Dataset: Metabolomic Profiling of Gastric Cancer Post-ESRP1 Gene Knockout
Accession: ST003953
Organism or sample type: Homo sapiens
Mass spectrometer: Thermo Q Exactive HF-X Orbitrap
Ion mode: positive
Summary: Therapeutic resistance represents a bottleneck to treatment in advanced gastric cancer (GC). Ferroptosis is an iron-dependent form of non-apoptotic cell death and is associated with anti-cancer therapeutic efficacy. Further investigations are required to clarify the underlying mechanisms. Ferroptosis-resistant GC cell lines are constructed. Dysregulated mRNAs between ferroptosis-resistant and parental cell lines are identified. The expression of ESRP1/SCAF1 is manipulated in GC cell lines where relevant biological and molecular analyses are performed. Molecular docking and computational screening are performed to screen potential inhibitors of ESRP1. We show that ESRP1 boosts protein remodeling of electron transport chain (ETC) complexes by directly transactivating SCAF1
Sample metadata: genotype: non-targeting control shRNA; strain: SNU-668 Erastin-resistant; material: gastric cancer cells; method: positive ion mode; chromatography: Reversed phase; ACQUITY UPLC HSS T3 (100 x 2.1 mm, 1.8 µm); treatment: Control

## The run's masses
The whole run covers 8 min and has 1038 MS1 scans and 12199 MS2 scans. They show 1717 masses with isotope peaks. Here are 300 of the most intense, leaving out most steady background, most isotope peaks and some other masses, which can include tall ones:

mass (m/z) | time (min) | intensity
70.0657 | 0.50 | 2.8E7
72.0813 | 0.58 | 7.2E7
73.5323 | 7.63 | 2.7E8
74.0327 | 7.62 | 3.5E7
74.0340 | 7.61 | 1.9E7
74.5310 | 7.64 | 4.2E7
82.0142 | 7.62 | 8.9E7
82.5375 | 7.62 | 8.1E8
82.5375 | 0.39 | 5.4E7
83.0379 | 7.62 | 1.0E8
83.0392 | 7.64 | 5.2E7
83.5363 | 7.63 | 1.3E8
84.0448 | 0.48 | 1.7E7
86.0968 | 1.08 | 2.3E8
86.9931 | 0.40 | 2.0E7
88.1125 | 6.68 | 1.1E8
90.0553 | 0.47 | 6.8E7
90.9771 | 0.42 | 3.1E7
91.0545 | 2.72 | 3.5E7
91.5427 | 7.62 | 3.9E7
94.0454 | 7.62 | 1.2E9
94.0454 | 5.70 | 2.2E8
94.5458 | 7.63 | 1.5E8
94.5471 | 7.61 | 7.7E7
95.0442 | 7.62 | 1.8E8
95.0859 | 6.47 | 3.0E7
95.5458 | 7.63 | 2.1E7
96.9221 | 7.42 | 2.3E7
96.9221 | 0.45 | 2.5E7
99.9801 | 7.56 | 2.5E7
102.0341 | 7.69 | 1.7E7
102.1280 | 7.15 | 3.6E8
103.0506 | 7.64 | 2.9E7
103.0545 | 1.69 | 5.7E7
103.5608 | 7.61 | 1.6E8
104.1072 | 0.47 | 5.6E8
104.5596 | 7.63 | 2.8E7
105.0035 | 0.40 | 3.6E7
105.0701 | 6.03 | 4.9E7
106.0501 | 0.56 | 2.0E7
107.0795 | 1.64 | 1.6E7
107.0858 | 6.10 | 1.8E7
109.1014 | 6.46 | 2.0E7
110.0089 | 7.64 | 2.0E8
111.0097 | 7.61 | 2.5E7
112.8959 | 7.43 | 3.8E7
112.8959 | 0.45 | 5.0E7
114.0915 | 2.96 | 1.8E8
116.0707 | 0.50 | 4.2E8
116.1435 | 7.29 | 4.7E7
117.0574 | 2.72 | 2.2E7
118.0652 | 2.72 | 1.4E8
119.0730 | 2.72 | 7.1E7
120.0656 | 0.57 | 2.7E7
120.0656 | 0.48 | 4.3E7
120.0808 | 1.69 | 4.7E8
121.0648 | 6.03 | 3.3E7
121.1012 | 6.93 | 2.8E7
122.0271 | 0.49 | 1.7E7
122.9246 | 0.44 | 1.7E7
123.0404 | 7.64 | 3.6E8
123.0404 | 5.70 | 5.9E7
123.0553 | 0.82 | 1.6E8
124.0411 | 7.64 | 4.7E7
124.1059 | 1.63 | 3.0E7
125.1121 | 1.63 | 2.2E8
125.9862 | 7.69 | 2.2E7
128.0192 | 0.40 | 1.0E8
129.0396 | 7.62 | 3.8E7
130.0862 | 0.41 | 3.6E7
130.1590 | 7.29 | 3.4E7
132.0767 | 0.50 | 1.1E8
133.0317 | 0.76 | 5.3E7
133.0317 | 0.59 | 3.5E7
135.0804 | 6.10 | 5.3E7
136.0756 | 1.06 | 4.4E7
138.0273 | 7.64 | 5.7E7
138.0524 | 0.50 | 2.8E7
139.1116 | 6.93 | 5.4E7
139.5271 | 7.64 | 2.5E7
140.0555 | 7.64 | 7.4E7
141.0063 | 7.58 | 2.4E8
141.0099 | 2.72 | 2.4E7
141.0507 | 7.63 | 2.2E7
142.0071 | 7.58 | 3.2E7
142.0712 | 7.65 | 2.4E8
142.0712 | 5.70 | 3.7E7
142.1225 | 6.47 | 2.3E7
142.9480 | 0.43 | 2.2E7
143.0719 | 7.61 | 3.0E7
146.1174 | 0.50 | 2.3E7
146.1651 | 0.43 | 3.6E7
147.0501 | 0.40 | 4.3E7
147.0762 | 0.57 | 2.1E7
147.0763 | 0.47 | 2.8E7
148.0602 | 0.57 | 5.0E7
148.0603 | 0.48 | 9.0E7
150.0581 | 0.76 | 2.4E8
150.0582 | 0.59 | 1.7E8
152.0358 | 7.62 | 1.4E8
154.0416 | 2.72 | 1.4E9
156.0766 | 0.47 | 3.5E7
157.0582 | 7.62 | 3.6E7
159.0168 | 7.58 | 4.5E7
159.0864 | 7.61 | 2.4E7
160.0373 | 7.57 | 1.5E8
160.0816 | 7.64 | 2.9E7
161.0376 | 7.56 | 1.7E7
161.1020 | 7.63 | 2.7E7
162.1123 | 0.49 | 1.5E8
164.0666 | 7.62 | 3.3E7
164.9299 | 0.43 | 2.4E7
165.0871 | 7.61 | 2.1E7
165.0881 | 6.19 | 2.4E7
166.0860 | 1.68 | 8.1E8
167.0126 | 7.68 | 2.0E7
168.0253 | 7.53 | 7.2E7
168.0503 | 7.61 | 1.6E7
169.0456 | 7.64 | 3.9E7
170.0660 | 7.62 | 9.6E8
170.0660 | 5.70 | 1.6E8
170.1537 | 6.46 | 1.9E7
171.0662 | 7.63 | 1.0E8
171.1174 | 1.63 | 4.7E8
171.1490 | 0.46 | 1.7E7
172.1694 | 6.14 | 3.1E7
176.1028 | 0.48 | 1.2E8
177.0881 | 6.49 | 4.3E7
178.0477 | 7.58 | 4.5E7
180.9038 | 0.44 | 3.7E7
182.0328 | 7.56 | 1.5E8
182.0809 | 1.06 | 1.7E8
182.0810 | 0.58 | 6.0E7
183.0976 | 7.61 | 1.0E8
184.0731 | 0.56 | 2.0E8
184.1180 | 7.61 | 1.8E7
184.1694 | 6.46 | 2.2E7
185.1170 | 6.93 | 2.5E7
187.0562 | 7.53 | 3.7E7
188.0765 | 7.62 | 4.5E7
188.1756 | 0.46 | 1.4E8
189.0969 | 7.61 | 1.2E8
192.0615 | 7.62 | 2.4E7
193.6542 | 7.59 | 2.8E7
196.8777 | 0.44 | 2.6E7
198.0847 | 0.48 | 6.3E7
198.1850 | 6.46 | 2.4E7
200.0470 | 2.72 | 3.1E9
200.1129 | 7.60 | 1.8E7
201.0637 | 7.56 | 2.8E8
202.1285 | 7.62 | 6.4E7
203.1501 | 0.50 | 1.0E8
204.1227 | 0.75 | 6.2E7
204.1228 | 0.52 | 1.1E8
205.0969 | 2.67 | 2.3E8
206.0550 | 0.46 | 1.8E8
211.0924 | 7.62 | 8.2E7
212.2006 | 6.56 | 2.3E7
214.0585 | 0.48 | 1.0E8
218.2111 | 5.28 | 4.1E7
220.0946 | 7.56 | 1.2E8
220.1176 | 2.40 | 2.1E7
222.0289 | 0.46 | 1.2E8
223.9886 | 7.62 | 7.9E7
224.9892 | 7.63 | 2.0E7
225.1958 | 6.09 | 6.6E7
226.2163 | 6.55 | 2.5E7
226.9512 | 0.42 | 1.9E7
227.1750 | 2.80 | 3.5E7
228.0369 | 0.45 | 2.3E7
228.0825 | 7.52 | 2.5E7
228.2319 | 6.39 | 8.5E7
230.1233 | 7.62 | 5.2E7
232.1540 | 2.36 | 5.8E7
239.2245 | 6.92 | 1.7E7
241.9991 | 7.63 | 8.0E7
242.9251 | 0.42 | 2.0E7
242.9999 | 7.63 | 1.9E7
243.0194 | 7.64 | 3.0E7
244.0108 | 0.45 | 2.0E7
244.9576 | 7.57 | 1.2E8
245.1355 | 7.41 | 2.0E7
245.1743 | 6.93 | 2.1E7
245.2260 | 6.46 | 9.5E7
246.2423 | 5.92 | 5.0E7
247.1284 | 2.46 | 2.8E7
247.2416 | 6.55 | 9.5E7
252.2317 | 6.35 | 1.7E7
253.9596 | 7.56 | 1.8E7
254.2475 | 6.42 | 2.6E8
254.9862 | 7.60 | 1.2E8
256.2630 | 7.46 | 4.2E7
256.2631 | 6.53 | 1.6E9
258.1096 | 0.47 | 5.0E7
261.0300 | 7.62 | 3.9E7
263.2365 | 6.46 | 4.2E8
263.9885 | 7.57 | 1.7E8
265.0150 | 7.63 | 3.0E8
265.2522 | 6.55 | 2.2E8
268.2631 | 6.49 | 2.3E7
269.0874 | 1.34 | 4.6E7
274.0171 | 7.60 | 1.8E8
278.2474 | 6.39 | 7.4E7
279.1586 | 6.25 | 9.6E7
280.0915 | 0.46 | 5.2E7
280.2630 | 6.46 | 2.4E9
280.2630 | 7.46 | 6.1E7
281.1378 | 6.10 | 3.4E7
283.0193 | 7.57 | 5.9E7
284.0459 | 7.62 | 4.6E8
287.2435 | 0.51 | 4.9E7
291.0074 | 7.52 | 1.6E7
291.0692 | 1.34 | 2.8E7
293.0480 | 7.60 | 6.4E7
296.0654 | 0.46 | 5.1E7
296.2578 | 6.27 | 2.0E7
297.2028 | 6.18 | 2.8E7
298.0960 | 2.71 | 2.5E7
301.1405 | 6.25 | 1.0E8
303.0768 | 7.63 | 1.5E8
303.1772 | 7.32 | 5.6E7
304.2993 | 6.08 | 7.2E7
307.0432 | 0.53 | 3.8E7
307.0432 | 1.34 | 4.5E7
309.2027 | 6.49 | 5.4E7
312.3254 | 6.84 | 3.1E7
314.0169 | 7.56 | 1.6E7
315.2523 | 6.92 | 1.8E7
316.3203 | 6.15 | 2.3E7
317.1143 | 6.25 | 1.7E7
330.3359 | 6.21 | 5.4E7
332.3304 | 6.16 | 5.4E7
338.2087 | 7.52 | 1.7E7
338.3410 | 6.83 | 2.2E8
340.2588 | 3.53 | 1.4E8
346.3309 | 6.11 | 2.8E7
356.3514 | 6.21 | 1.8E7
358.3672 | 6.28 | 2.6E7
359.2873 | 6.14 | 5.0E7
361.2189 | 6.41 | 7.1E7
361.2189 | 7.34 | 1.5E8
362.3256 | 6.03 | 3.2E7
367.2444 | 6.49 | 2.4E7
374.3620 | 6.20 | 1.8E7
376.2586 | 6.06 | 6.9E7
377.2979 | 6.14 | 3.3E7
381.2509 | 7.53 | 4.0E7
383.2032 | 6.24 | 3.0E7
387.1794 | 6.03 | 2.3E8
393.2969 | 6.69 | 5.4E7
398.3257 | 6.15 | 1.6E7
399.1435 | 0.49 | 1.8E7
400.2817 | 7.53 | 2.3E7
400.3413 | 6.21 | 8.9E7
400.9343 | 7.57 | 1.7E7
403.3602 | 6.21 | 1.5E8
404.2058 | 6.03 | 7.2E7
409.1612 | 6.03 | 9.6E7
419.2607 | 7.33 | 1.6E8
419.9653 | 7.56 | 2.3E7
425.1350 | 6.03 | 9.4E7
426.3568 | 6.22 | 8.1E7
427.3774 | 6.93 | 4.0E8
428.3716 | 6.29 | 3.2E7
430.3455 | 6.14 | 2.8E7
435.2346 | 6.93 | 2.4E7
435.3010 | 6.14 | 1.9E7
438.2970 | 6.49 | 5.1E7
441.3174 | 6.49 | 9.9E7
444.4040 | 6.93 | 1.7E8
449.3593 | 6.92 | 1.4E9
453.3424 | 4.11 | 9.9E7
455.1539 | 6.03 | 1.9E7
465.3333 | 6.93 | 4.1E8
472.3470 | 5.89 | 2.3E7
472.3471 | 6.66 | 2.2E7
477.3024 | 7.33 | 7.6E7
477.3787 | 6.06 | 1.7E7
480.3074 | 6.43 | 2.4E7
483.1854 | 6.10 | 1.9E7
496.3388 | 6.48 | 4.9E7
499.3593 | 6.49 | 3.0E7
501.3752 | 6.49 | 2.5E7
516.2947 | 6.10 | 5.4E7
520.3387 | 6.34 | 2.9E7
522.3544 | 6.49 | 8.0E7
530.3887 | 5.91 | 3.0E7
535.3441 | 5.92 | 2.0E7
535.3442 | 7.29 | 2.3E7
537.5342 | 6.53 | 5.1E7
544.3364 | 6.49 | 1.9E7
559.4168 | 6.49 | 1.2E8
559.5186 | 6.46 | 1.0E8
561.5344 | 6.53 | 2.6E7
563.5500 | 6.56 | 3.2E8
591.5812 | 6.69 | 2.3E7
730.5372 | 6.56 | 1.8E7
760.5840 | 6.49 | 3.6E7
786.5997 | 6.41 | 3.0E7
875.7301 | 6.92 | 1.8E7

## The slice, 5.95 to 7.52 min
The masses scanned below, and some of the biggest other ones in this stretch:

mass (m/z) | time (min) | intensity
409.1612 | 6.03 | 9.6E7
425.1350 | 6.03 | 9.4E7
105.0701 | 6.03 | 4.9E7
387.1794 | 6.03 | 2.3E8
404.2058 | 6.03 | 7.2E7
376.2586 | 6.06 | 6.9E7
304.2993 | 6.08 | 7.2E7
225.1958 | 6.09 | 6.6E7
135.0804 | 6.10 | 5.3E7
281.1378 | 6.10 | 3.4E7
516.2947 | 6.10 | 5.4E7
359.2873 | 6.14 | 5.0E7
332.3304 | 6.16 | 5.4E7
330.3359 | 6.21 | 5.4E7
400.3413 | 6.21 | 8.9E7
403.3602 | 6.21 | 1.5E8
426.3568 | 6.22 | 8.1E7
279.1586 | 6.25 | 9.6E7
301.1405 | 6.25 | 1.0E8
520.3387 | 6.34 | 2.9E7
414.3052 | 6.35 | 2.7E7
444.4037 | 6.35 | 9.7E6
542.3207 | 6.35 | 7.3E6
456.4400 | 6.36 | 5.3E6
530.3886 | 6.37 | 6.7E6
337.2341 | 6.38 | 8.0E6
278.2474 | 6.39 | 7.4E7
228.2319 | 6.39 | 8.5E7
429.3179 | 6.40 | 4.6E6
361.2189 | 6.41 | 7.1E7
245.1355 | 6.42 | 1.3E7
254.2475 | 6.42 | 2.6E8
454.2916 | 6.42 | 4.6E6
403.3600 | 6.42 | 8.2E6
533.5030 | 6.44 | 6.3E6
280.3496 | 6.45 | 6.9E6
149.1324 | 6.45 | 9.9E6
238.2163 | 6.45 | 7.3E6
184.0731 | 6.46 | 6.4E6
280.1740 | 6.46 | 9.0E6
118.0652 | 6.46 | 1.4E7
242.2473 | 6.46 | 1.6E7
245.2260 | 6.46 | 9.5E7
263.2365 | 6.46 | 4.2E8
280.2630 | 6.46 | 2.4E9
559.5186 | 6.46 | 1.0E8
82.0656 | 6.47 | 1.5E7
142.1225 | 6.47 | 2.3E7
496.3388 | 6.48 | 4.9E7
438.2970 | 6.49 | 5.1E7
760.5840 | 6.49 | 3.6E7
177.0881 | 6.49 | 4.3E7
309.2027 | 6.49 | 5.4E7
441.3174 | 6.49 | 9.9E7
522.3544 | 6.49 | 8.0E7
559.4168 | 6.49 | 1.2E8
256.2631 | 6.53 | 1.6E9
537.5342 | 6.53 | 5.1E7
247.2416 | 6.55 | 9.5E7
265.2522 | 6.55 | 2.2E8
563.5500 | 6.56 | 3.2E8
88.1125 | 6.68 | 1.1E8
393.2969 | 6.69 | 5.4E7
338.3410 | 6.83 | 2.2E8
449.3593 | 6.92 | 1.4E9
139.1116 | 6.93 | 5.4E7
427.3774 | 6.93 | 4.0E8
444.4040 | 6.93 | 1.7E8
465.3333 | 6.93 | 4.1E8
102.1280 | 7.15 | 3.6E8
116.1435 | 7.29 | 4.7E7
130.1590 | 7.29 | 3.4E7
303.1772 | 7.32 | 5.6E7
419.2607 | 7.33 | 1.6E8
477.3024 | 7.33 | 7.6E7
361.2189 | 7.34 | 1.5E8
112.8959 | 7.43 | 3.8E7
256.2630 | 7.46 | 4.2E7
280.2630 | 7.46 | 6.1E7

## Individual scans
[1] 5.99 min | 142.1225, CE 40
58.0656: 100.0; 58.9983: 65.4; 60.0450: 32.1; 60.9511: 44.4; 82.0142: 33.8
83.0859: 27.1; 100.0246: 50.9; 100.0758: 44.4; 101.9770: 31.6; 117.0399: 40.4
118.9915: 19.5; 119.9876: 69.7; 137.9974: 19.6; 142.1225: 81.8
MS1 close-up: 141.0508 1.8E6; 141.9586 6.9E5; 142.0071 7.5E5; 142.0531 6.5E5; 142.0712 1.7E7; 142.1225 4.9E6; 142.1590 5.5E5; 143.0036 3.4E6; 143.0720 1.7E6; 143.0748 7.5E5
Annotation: Ion formula C8H16NO+; adduct and structure open. A better scan would help confirm this. Some main peaks are unassigned, so the spectrum may be mixed. The spectrum may be mixed.

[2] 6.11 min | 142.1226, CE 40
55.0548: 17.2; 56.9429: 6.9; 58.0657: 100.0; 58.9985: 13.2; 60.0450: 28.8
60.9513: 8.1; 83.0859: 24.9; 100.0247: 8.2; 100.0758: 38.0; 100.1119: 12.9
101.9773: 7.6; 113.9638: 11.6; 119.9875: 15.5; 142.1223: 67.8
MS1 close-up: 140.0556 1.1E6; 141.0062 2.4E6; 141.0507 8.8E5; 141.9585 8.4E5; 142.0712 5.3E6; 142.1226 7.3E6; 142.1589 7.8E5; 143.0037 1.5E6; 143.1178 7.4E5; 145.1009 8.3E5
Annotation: Best ion formula, uncertain: C8H16NO+. This spectrum alone may not be enough to confirm it. (p = 0.82).
Peak assignments:
- 55.0548 C4H7+ loss of C4H9NO
- 58.0657 C3H8N+ loss of C5H8O
- 60.0450 C2H6NO+ loss of C6H10
- 83.0859 C6H11+ loss of C2H5NO
- 100.0758 C5H10NO+ loss of C3H6
- 100.1119 C6H14N+ loss of C2H2O
- 142.1223 C8H16NO+ precursor
Chance of each structure for C8H15NO [M+H]+:
- 4,4,6-trimethyl-2-methylidene-1,3-oxazinane, C=C1NC(C)(C)CC(C)O1, p=0.12
- N-hex-5-en-3-ylacetamide, C=CCC(CC)NC(C)=O, p=0.03
- other, p=0.85

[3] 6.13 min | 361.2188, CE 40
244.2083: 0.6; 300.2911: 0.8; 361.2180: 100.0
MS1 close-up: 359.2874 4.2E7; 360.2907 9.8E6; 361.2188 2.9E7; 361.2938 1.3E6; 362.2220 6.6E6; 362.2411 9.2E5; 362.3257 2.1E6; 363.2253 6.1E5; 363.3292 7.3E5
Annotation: Ion formula C16H34NaO7+; adduct and structure open. Another ion of the same compound would help confirm this.

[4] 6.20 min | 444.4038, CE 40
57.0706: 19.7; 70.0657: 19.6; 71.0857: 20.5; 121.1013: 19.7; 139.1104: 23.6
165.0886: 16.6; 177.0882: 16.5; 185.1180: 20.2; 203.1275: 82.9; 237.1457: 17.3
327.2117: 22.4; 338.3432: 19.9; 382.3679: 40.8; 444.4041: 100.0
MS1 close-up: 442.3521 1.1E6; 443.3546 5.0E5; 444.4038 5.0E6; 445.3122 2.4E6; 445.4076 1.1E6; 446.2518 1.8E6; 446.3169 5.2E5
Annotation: Best ion formula, uncertain: C26H54NO4+. (p = 0.84). Class: Fatty Acyls.
Peak assignments:
- 57.0706 C4H9+
- 71.0857 C5H11+
- 121.1013 C9H13+
- 185.1180 C10H17O3+
- 203.1275 C10H19O4+
- 382.3679 C24H48NO2+ loss of C2H6O2
- 444.4041 C26H54NO4+ precursor

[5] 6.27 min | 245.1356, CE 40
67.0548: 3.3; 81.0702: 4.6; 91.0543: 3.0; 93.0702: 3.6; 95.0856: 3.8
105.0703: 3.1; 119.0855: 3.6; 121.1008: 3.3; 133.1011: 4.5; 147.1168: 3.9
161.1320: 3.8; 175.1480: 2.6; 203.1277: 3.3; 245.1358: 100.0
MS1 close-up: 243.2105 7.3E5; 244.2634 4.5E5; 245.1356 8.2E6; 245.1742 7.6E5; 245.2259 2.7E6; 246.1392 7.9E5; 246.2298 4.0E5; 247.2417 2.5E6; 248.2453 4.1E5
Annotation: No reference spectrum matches. Formula: undetermined. By mass alone: 161.1320 C12H17+, 147.1168 C11H15+, 133.1011 C10H13+, 121.1008 C9H13+, 119.0855 C9H11+, 105.0703 C8H9+, 95.0856 C7H11+, 93.0702 C7H9+, 91.0543 C7H7+, 81.0702 C6H9+, 67.0548 C5H7+.

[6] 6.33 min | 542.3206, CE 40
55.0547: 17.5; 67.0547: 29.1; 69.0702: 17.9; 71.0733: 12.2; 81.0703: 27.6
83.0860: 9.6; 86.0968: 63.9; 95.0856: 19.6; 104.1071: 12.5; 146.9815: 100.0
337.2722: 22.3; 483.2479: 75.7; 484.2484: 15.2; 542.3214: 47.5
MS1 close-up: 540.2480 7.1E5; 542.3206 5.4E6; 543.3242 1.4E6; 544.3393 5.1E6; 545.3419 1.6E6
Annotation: Probably LPC 18:2, C26H50NO7P, as [M+Na]+. (p = 0.85).
Peak assignments:
- 55.0547 C4H7+
- 67.0547 C5H7+
- 69.0702 C5H9+
- 81.0703 C6H9+
- 83.0860 C6H11+
- 86.0968 C5H12N+
- 95.0856 C7H11+
- 104.1071 C5H14NO+
- 146.9815 C2H5NaO4P+
- 337.2722 C19H38NaO3+
- 483.2479 C23H41NaO7P+ loss of C3H9N
- 542.3214 C26H50NNaO7P+ precursor

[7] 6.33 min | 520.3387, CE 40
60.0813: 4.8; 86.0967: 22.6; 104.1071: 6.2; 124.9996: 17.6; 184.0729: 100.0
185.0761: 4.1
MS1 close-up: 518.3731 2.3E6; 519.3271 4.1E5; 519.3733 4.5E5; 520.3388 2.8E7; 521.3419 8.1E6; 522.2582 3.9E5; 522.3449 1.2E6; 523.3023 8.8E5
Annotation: Appears at about the same time as scan 6, and together they fit one molecule, C26H50NO7P, as [M+Na]+ there and [M+H]+ here. LPC 18:2, C26H50NO7P, [M+H]+; lysophosphatidylcholine by its class-specific fragments.
Peak assignments:
- 60.0813 C3H10N+
- 86.0967 C5H12N+
- 104.1071 C5H14NO+
- 124.9996 C2H6O4P+
- 184.0729 C5H15NO4P+

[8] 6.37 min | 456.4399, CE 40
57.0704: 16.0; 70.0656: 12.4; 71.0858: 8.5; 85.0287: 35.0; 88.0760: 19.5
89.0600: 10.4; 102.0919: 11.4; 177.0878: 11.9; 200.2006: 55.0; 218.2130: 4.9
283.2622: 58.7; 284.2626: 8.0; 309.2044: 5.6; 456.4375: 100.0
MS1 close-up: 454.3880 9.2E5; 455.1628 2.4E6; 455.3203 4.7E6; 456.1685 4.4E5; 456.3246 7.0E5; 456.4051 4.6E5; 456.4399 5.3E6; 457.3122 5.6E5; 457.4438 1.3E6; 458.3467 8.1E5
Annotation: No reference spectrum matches. Formula: undetermined. By mass alone: 102.0919 C5H12NO+, 89.0600 C4H9O2+, 88.0760 C4H10NO+, 85.0287 C4H5O2+, 71.0858 C5H11+, 70.0656 C4H8N+, 57.0704 C4H9+.

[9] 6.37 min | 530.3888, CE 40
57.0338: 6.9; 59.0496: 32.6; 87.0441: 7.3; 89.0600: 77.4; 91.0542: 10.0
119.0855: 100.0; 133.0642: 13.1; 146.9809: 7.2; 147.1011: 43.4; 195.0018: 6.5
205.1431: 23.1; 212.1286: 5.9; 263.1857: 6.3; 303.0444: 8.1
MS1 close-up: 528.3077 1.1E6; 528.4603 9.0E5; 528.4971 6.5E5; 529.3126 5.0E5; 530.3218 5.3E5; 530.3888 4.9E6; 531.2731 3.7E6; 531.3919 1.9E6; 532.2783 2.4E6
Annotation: Best ion formula, uncertain: C25H56NO10+. (p = 0.69).
Peak assignments:
- 57.0338 C3H5O+
- 59.0496 C3H7O+
- 87.0441 C4H7O2+
- 89.0600 C4H9O2+
- 91.0542 C7H7+
- 119.0855 C9H11+
- 133.0642 C9H9O+
- 147.1011 C7H15O3+
- 205.1431 C10H21O4+
- 212.1286 C11H18NO3+
- 263.1857 C13H27O5+
Chance of each structure for C25H52O10 [M+NH4]+:
- CC(CO)OCC(C)OCC(C)OCC(C)OCC(C)OCC(C)OCC(C)OCCOCCO (in silico), p=0.09
- COCC(O)COC(C)COC(C)COC(C)COC(C)COC(C)COC(C)COC(C)CO, p=0.07
- other, p=0.84

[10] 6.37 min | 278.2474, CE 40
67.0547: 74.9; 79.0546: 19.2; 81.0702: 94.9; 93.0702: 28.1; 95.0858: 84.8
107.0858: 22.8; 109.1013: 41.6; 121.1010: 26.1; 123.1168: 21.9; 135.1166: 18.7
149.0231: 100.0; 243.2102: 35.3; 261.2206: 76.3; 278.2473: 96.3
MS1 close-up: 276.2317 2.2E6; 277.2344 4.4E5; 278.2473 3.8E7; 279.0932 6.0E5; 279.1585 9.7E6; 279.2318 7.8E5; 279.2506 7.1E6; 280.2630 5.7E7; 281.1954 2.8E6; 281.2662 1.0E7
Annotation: Best ion formula, uncertain: C18H32NO+. Possibly formed in the source. (p = 0.88).
Peak assignments:
- 67.0547 C5H7+
- 79.0546 C6H7+
- 81.0702 C6H9+
- 93.0702 C7H9+
- 95.0858 C7H11+
- 107.0858 C8H11+
- 109.1013 C8H13+
- 121.1010 C9H13+
- 123.1168 C9H15+
- 135.1166 C10H15+
- 243.2102 C18H27+ loss of H2O + NH3
- 261.2206 C18H29O+ loss of NH3
- 278.2473 C18H32NO+ precursor

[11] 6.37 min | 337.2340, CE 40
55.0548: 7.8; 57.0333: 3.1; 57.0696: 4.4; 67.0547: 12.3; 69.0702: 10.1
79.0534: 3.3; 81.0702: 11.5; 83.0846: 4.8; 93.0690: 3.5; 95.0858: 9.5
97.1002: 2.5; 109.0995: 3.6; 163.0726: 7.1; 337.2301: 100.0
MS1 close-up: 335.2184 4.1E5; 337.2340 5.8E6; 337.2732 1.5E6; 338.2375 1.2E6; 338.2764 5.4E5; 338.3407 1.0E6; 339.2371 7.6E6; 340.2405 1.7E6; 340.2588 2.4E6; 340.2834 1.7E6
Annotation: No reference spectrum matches. Candidate ion formulas, none certain: C18H34NaO4+ 0.19. By mass alone: 95.0858 C7H11+, 81.0702 C6H9+, 69.0702 C5H9+, 67.0547 C5H7+, 57.0696 C4H9+, 57.0333 C3H5O+, 55.0548 C4H7+.

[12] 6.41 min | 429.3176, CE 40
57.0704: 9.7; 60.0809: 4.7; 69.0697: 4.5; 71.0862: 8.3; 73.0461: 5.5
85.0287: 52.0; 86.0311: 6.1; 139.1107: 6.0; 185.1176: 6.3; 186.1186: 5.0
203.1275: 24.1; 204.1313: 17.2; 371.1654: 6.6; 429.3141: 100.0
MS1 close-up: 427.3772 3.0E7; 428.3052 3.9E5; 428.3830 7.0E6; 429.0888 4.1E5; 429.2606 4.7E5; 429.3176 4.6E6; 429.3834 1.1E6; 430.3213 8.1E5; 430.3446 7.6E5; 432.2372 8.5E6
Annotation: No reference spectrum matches. Formula: undetermined. By mass alone: 85.0287 C4H5O2+, 69.0697 C5H9+, 60.0809 C3H10N+, 57.0704 C4H9+.

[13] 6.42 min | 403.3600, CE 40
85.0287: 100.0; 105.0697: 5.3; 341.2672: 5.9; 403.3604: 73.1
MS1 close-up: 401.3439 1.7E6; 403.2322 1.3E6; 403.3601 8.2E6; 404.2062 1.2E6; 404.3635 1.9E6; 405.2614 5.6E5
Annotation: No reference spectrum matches. Candidate ion formulas, none certain: C24H51O2S+ 0.11. By mass alone: 105.0697 C8H9+, 85.0287 C4H5O2+.

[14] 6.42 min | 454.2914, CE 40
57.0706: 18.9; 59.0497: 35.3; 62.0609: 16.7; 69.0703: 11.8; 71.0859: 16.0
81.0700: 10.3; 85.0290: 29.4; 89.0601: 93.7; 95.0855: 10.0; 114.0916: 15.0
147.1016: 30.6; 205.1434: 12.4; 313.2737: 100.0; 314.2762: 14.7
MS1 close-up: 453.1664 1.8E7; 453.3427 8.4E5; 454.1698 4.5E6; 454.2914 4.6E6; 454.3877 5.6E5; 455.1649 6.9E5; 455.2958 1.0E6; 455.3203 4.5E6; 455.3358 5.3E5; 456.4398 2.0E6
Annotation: Probably LPE 16:0, C21H44NO7P, as [M+H]+. (p = 0.83) The spectrum may be mixed.
Peak assignments:
- 57.0706 C4H9+
- 59.0497 C3H7O+
- 62.0609 C2H8NO+
- 69.0703 C5H9+
- 71.0859 C5H11+
- 81.0700 C6H9+
- 85.0290 C4H5O2+
- 89.0601 C4H9O2+
- 95.0855 C7H11+
- 114.0916 C6H12NO+
- 147.1016 C7H15O3+
- 205.1434 C10H21O4+
- 313.2737 C19H37O3+

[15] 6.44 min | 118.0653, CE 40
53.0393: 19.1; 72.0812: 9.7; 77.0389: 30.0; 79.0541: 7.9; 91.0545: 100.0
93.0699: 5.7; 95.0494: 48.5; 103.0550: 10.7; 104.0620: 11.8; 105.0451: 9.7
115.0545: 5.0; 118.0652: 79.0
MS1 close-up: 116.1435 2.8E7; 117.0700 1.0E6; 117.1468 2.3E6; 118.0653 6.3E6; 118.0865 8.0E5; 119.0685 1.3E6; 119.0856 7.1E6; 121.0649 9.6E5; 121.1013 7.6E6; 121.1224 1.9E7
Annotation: Best ion formula, uncertain: C8H8N+. (p = 0.64).
Peak assignments:
- 53.0393 C4H5+ loss of C4H3N
- 77.0389 C6H5+ loss of C2H3N
- 79.0541 C6H7+ loss of C2HN
- 91.0545 C7H7+ loss of HCN
- 118.0652 C8H8N+ precursor

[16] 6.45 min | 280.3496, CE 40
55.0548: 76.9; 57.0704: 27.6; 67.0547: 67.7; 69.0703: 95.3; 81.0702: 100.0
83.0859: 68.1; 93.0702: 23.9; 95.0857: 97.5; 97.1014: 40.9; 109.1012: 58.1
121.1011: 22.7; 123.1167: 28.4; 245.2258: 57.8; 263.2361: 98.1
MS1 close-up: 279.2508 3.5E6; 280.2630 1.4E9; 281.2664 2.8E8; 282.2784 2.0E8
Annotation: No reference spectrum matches. Formula: undetermined. By mass alone: 69.0703 C5H9+, 67.0547 C5H7+, 57.0704 C4H9+, 55.0548 C4H7+. The spectrum may be mixed.

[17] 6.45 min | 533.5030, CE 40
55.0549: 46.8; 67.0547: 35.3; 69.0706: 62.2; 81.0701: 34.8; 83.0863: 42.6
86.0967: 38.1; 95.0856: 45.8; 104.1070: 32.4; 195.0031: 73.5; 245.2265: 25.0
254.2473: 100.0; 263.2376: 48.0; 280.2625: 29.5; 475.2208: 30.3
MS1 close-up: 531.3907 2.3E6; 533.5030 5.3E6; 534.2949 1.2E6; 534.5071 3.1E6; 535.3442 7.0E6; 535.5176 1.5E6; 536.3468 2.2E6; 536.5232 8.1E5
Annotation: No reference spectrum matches. Formula: undetermined. By mass alone: 104.1070 C5H14NO+, 95.0856 C7H11+, 86.0967 C5H12N+, 81.0701 C6H9+, 67.0547 C5H7+.

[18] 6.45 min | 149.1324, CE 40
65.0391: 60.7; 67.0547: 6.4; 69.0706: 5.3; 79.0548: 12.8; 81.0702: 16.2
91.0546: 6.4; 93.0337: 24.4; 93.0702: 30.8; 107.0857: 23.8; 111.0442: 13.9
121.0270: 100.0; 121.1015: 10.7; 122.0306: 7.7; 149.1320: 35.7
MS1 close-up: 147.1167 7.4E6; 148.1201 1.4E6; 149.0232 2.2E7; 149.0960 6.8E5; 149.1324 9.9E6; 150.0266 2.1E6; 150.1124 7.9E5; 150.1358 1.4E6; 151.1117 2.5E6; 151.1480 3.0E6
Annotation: Ion formula C11H17+; adduct and structure open. Possibly formed in the source. (p = 1.00) The spectrum may be mixed.
Peak assignments:
- 65.0391 C5H5+ loss of C6H12
- 67.0547 C5H7+ loss of C6H10
- 69.0706 C5H9+ loss of C6H8
- 79.0548 C6H7+ loss of C5H10
- 81.0702 C6H9+ loss of C5H8
- 91.0546 C7H7+ loss of C4H10
- 93.0702 C7H9+ loss of C4H8
- 107.0857 C8H11+ loss of C3H6
- 121.1015 C9H13+ loss of C2H4
- 149.1320 C11H17+ precursor

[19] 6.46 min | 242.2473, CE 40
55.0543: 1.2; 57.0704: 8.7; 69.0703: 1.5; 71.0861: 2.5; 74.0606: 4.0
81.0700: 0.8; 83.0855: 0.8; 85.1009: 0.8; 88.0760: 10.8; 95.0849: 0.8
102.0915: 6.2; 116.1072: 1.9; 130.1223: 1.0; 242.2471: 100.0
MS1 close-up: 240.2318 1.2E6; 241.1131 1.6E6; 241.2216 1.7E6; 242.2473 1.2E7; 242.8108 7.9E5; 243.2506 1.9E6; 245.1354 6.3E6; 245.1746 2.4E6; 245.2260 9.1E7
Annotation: Tentatively Pentadecanamide, CCCCCCCCCCCCCCC(N)=O or a related isomer (C15H31NO, [M+H]+). (p = 0.53).
Peak assignments:
- 55.0543 C4H7+
- 57.0704 C4H9+
- 69.0703 C5H9+
- 71.0861 C5H11+
- 74.0606 C3H8NO+
- 81.0700 C6H9+
- 83.0855 C6H11+
- 85.1009 C6H13+
- 88.0760 C4H10NO+
- 95.0849 C7H11+
- 102.0915 C5H12NO+
- 116.1072 C6H14NO+
- 130.1223 C7H16NO+
- 242.2471 C15H32NO+ precursor
Chance of each structure for C15H31NO [M+H]+:
- Pentadecanamide, CCCCCCCCCCCCCCC(N)=O, p=0.29
- other, p=0.71

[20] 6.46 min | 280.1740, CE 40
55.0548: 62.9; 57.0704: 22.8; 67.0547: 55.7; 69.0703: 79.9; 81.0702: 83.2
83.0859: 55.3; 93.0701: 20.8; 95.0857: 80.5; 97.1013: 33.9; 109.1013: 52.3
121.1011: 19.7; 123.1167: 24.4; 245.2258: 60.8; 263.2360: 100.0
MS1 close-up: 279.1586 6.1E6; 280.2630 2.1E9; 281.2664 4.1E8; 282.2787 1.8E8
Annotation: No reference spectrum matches. Formula: undetermined. By mass alone: 123.1167 C9H15+, 121.1011 C9H13+, 109.1013 C8H13+, 97.1013 C7H13+, 95.0857 C7H11+, 93.0701 C7H9+, 83.0859 C6H11+, 81.0702 C6H9+, 69.0703 C5H9+, 67.0547 C5H7+, 57.0704 C4H9+, 55.0548 C4H7+. The spectrum may be mixed.

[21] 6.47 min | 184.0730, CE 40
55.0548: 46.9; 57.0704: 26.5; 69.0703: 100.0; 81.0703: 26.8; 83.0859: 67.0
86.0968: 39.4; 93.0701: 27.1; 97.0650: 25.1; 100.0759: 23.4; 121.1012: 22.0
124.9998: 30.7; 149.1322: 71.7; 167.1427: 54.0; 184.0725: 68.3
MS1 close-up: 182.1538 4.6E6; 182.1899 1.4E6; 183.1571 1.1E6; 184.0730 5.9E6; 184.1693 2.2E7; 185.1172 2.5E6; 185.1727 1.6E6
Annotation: Ion formula C5H15NO4P+; adduct and structure open. Possibly formed in the source. The spectrum may be mixed.

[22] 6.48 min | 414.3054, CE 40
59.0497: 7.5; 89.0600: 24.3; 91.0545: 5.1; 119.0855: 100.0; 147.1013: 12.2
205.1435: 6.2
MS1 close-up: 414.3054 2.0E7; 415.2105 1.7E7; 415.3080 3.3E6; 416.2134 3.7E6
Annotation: C19H44NO8+; most likely C19H40O8 as [M+NH4]+. No structure assigned. (p = 0.76).
Peak assignments:
- 59.0497 C3H7O+
- 89.0600 C4H9O2+
- 91.0545 C7H7+
- 119.0855 C9H11+
- 147.1013 C7H15O3+
- 205.1435 C10H21O4+

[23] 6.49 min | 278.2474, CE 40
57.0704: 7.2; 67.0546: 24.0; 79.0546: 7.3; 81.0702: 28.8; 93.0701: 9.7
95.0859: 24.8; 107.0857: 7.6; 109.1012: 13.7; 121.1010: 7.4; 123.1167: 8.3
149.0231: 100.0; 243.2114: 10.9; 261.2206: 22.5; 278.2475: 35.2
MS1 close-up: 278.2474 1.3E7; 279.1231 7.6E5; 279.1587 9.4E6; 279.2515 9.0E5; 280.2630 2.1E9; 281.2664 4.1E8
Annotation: Best ion formula, uncertain: C18H32NO+. (p = 0.88).
Peak assignments:
- 57.0704 C4H9+
- 67.0546 C5H7+
- 79.0546 C6H7+
- 81.0702 C6H9+
- 93.0701 C7H9+
- 95.0859 C7H11+
- 107.0857 C8H11+
- 109.1012 C8H13+
- 121.1010 C9H13+
- 123.1167 C9H15+
- 243.2114 C18H27+ loss of H2O + NH3
- 261.2206 C18H29O+ loss of NH3
- 278.2475 C18H32NO+ precursor

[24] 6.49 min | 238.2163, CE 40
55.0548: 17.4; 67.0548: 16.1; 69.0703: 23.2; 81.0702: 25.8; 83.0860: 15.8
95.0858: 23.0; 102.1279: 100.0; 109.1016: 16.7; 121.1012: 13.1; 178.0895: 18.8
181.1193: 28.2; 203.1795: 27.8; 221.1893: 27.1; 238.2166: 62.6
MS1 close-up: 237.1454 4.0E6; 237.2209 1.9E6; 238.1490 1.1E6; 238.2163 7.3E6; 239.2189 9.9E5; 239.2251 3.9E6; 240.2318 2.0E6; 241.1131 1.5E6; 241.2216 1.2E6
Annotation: Best ion formula, uncertain: C15H28NO+. (p = 0.69).
Peak assignments:
- 55.0548 C4H7+
- 67.0548 C5H7+
- 69.0703 C5H9+
- 81.0702 C6H9+
- 83.0860 C6H11+
- 95.0858 C7H11+
- 102.1279 C6H16N+
- 109.1016 C8H13+
- 121.1012 C9H13+
- 203.1795 C15H23+ loss of H2O + NH3
- 221.1893 C15H25O+ loss of NH3
- 238.2166 C15H28NO+ precursor

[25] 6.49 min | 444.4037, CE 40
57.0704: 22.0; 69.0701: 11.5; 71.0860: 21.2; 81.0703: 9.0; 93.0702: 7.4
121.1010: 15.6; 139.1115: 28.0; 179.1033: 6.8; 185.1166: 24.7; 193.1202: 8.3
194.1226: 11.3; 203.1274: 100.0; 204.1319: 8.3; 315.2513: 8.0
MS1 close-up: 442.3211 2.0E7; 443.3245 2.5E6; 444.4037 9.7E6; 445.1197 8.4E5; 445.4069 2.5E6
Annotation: C26H54NO4+; most likely C26H50O4 as [M+NH4]+. No structure assigned. (p = 0.90). Class: Fatty Acyls.
Peak assignments:
- 57.0704 C4H9+
- 69.0701 C5H9+
- 71.0860 C5H11+
- 81.0703 C6H9+
- 93.0702 C7H9+
- 121.1010 C9H13+
- 139.1115 C9H15O+
- 185.1166 C10H17O3+
- 203.1274 C10H19O4+
Chance of each structure for C26H50O4 [M+NH4]+:
- bis (2ethylhexyl) sebacate, CCCCC(CC)COC(=O)CCCCCCCCC(=O)OCC(CC)CCCC, p=0.22
- Dioctyl sebacate, CCCCCCCCOC(=O)CCCCCCCCC(=O)OCCCCCCCC, p=0.08
- other, p=0.70

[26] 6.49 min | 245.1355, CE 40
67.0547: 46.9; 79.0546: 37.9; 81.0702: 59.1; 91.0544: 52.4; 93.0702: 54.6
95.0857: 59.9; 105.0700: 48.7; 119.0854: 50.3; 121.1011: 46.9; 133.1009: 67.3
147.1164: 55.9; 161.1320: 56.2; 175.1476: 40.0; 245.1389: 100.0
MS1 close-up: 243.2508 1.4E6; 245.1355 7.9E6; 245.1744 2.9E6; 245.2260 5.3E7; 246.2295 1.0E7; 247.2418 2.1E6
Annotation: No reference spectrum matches. Candidate ion formulas, none certain: C16H21S+ 0.90. If C16H21S+: assigned product ions: 175.1476 C13H19+, 161.1320 C12H17+, 147.1164 C11H15+, 133.1009 C10H13+, 121.1011 C9H13+, 119.0854 C9H11+, 105.0700 C8H9+, 95.0857 C7H11+, 93.0702 C7H9+, 91.0544 C7H7+, 81.0702 C6H9+, 79.0546 C6H7+, 67.0547 C5H7+. The spectrum may be mixed.

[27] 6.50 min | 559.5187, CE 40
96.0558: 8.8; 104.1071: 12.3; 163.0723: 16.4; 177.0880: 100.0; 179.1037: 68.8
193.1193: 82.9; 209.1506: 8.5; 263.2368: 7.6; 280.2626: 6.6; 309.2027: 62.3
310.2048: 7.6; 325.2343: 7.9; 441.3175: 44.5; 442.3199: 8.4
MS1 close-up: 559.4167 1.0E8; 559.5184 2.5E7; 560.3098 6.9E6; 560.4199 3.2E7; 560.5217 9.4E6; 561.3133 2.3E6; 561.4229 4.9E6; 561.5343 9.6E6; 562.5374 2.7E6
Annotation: Ion formula C36H67N2O2+; adduct and structure open. Another ion of the same compound would help confirm this. Some main peaks are unassigned, so the spectrum may be mixed. The spectrum may be mixed.

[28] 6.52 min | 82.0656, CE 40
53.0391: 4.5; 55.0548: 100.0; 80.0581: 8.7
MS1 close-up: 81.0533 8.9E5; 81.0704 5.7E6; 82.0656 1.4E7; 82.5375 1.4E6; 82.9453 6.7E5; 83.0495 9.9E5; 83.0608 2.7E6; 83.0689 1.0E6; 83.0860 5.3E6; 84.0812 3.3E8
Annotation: Best ion formula, uncertain: C5H8N+. (p = 0.64).
Peak assignments:
- 53.0391 C4H5+ loss of CH3N
- 55.0548 C4H7+ loss of HCN

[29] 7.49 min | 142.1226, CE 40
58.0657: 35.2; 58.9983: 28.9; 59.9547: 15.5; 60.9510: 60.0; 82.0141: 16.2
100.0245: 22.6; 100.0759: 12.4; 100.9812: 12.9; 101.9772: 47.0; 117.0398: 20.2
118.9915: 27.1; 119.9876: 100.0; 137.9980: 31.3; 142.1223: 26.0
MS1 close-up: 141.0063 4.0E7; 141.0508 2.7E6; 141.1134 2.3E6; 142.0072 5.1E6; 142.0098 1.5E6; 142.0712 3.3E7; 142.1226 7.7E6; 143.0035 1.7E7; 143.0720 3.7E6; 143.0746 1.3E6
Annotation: Ion formula C8H16NO+; adduct and structure open. A better scan would help confirm this. Some main peaks are unassigned, so the spectrum may be mixed. The spectrum may be mixed.

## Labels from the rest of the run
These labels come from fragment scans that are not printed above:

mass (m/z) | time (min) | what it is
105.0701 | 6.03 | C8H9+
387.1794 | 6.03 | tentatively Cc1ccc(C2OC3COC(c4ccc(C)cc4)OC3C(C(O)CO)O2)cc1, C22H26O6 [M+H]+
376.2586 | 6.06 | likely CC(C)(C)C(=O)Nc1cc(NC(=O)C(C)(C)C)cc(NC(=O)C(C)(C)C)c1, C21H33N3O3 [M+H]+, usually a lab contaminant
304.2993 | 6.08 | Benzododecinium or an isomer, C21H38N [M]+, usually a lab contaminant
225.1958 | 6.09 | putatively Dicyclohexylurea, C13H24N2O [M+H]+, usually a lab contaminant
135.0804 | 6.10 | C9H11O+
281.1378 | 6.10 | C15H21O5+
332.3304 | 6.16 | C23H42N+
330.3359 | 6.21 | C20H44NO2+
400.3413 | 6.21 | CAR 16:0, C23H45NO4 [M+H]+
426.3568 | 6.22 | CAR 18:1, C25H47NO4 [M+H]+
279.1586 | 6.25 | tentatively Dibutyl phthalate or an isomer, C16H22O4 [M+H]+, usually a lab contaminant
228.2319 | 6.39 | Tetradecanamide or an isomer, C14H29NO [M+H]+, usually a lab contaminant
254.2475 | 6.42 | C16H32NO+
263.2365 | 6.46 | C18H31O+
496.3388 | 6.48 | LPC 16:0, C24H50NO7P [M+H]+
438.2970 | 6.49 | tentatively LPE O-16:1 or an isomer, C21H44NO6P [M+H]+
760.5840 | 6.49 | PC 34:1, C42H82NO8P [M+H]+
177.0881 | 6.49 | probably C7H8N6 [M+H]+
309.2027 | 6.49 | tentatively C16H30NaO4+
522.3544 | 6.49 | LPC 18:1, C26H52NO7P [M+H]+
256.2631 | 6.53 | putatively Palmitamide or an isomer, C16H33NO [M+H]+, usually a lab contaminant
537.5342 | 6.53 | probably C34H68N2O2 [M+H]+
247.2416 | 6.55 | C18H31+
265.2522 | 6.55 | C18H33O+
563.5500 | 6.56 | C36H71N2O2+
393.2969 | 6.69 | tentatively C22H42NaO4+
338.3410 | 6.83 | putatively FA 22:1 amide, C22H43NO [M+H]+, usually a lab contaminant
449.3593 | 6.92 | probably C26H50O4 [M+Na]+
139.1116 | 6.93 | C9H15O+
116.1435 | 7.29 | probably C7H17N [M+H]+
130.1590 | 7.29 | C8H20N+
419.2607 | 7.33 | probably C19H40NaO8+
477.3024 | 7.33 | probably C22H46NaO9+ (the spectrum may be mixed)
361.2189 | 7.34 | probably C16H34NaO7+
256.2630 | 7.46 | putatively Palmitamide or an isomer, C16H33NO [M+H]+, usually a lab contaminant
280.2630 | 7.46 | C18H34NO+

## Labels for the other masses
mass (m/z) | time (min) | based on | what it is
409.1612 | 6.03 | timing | probably [M+Na]+ of the molecule that gives 387.1794 (C22H26O6)
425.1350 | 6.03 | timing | probably [M+K]+ of the molecule that gives 387.1794 (C22H26O6)
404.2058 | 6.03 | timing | probably [M+NH4]+ of the molecule that gives 387.1794 (C22H26O6)
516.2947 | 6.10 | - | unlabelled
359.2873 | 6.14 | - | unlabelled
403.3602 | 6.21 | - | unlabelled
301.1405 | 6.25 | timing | probably [M+Na]+ of the molecule that gives 279.1586 (tentatively Dibutyl phthalate or an isomer), usually a lab contaminant
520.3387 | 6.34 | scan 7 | LPC 18:2, C26H50NO7P [M+H]+
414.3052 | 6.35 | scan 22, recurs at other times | probably C19H40O8 [M+NH4]+ (perhaps background, or a peak's tail)
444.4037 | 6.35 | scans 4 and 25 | probably C26H50O4 [M+NH4]+
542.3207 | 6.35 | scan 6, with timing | probably [M+Na]+ of the molecule that gives 520.3387 (LPC 18:2)
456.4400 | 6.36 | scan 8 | unlabelled
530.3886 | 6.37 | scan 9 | tentatively C25H56NO10+
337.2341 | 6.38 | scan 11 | unlabelled
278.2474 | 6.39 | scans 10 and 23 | tentatively C18H32NO+
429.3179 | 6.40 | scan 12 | unlabelled
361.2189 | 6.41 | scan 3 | probably C16H34NaO7+
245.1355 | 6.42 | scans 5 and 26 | unlabelled
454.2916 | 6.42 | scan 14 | likely LPE 16:0, C21H44NO7P [M+H]+ (the spectrum may be mixed)
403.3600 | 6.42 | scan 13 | unlabelled
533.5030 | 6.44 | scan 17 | unlabelled
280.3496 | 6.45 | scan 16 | unlabelled
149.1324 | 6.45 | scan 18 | C11H17+ (the spectrum may be mixed)
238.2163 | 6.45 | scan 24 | tentatively C15H28NO+
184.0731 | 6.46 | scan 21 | probably C5H15NO4P+ (the spectrum may be mixed)
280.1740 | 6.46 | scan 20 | unlabelled
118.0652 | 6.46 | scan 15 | tentatively C8H8N+
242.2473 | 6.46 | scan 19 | tentatively Pentadecanamide or an isomer, C15H31NO [M+H]+
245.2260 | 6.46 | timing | probably [M+H-H2O]+ of the molecule that gives 263.2365 (C18H30O)
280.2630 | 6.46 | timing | probably [M+NH4]+ of the molecule that gives 263.2365 (C18H30O)
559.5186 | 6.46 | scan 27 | probably C36H67N2O2+ (the spectrum may be mixed)
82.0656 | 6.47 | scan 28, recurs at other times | tentatively C5H8N+ (perhaps background, or a peak's tail)
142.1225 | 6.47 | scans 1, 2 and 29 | probably C8H16NO+ (the spectrum may be mixed)
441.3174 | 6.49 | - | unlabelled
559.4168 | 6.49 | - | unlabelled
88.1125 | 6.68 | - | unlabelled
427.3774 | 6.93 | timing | probably [M+H]+ of the molecule that gives 449.3593 (C26H50O4)
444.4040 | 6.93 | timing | probably [M+NH4]+ of the molecule that gives 449.3593 (C26H50O4)
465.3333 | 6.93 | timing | probably [M+K]+ of the molecule that gives 449.3593 (C26H50O4)
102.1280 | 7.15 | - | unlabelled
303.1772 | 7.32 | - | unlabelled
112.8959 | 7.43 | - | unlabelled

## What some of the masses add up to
- At 6.03 min, 4 masses probably come from one molecule, tentatively Cc1ccc(C2OC3COC(c4ccc(C)cc4)OC3C(C(O)CO)O2)cc1 (C22H26O6): 387.1794 [M+H]+, 409.1612 [M+Na]+, 404.2058 [M+NH4]+ and 425.1350 [M+K]+.
- At 6.25 min, 2 masses probably come from one molecule, tentatively Dibutyl phthalate or an isomer (C16H22O4), usually a lab contaminant: 279.1586 [M+H]+ and 301.1405 [M+Na]+.
- At 6.34 min, 2 masses probably come from one molecule, LPC 18:2 (C26H50NO7P): 520.3387 [M+H]+ and 542.3207 [M+Na]+.
- At 6.46 min, 3 masses probably come from one molecule, C18H30O: 263.2365 [M+H]+, 280.2630 [M+NH4]+ and 245.2260 [M+H-H2O]+.
- At 6.92 min, 4 masses probably come from one molecule, C26H50O4: 449.3593 [M+Na]+, 427.3774 [M+H]+, 444.4040 [M+NH4]+ and 465.3333 [M+K]+.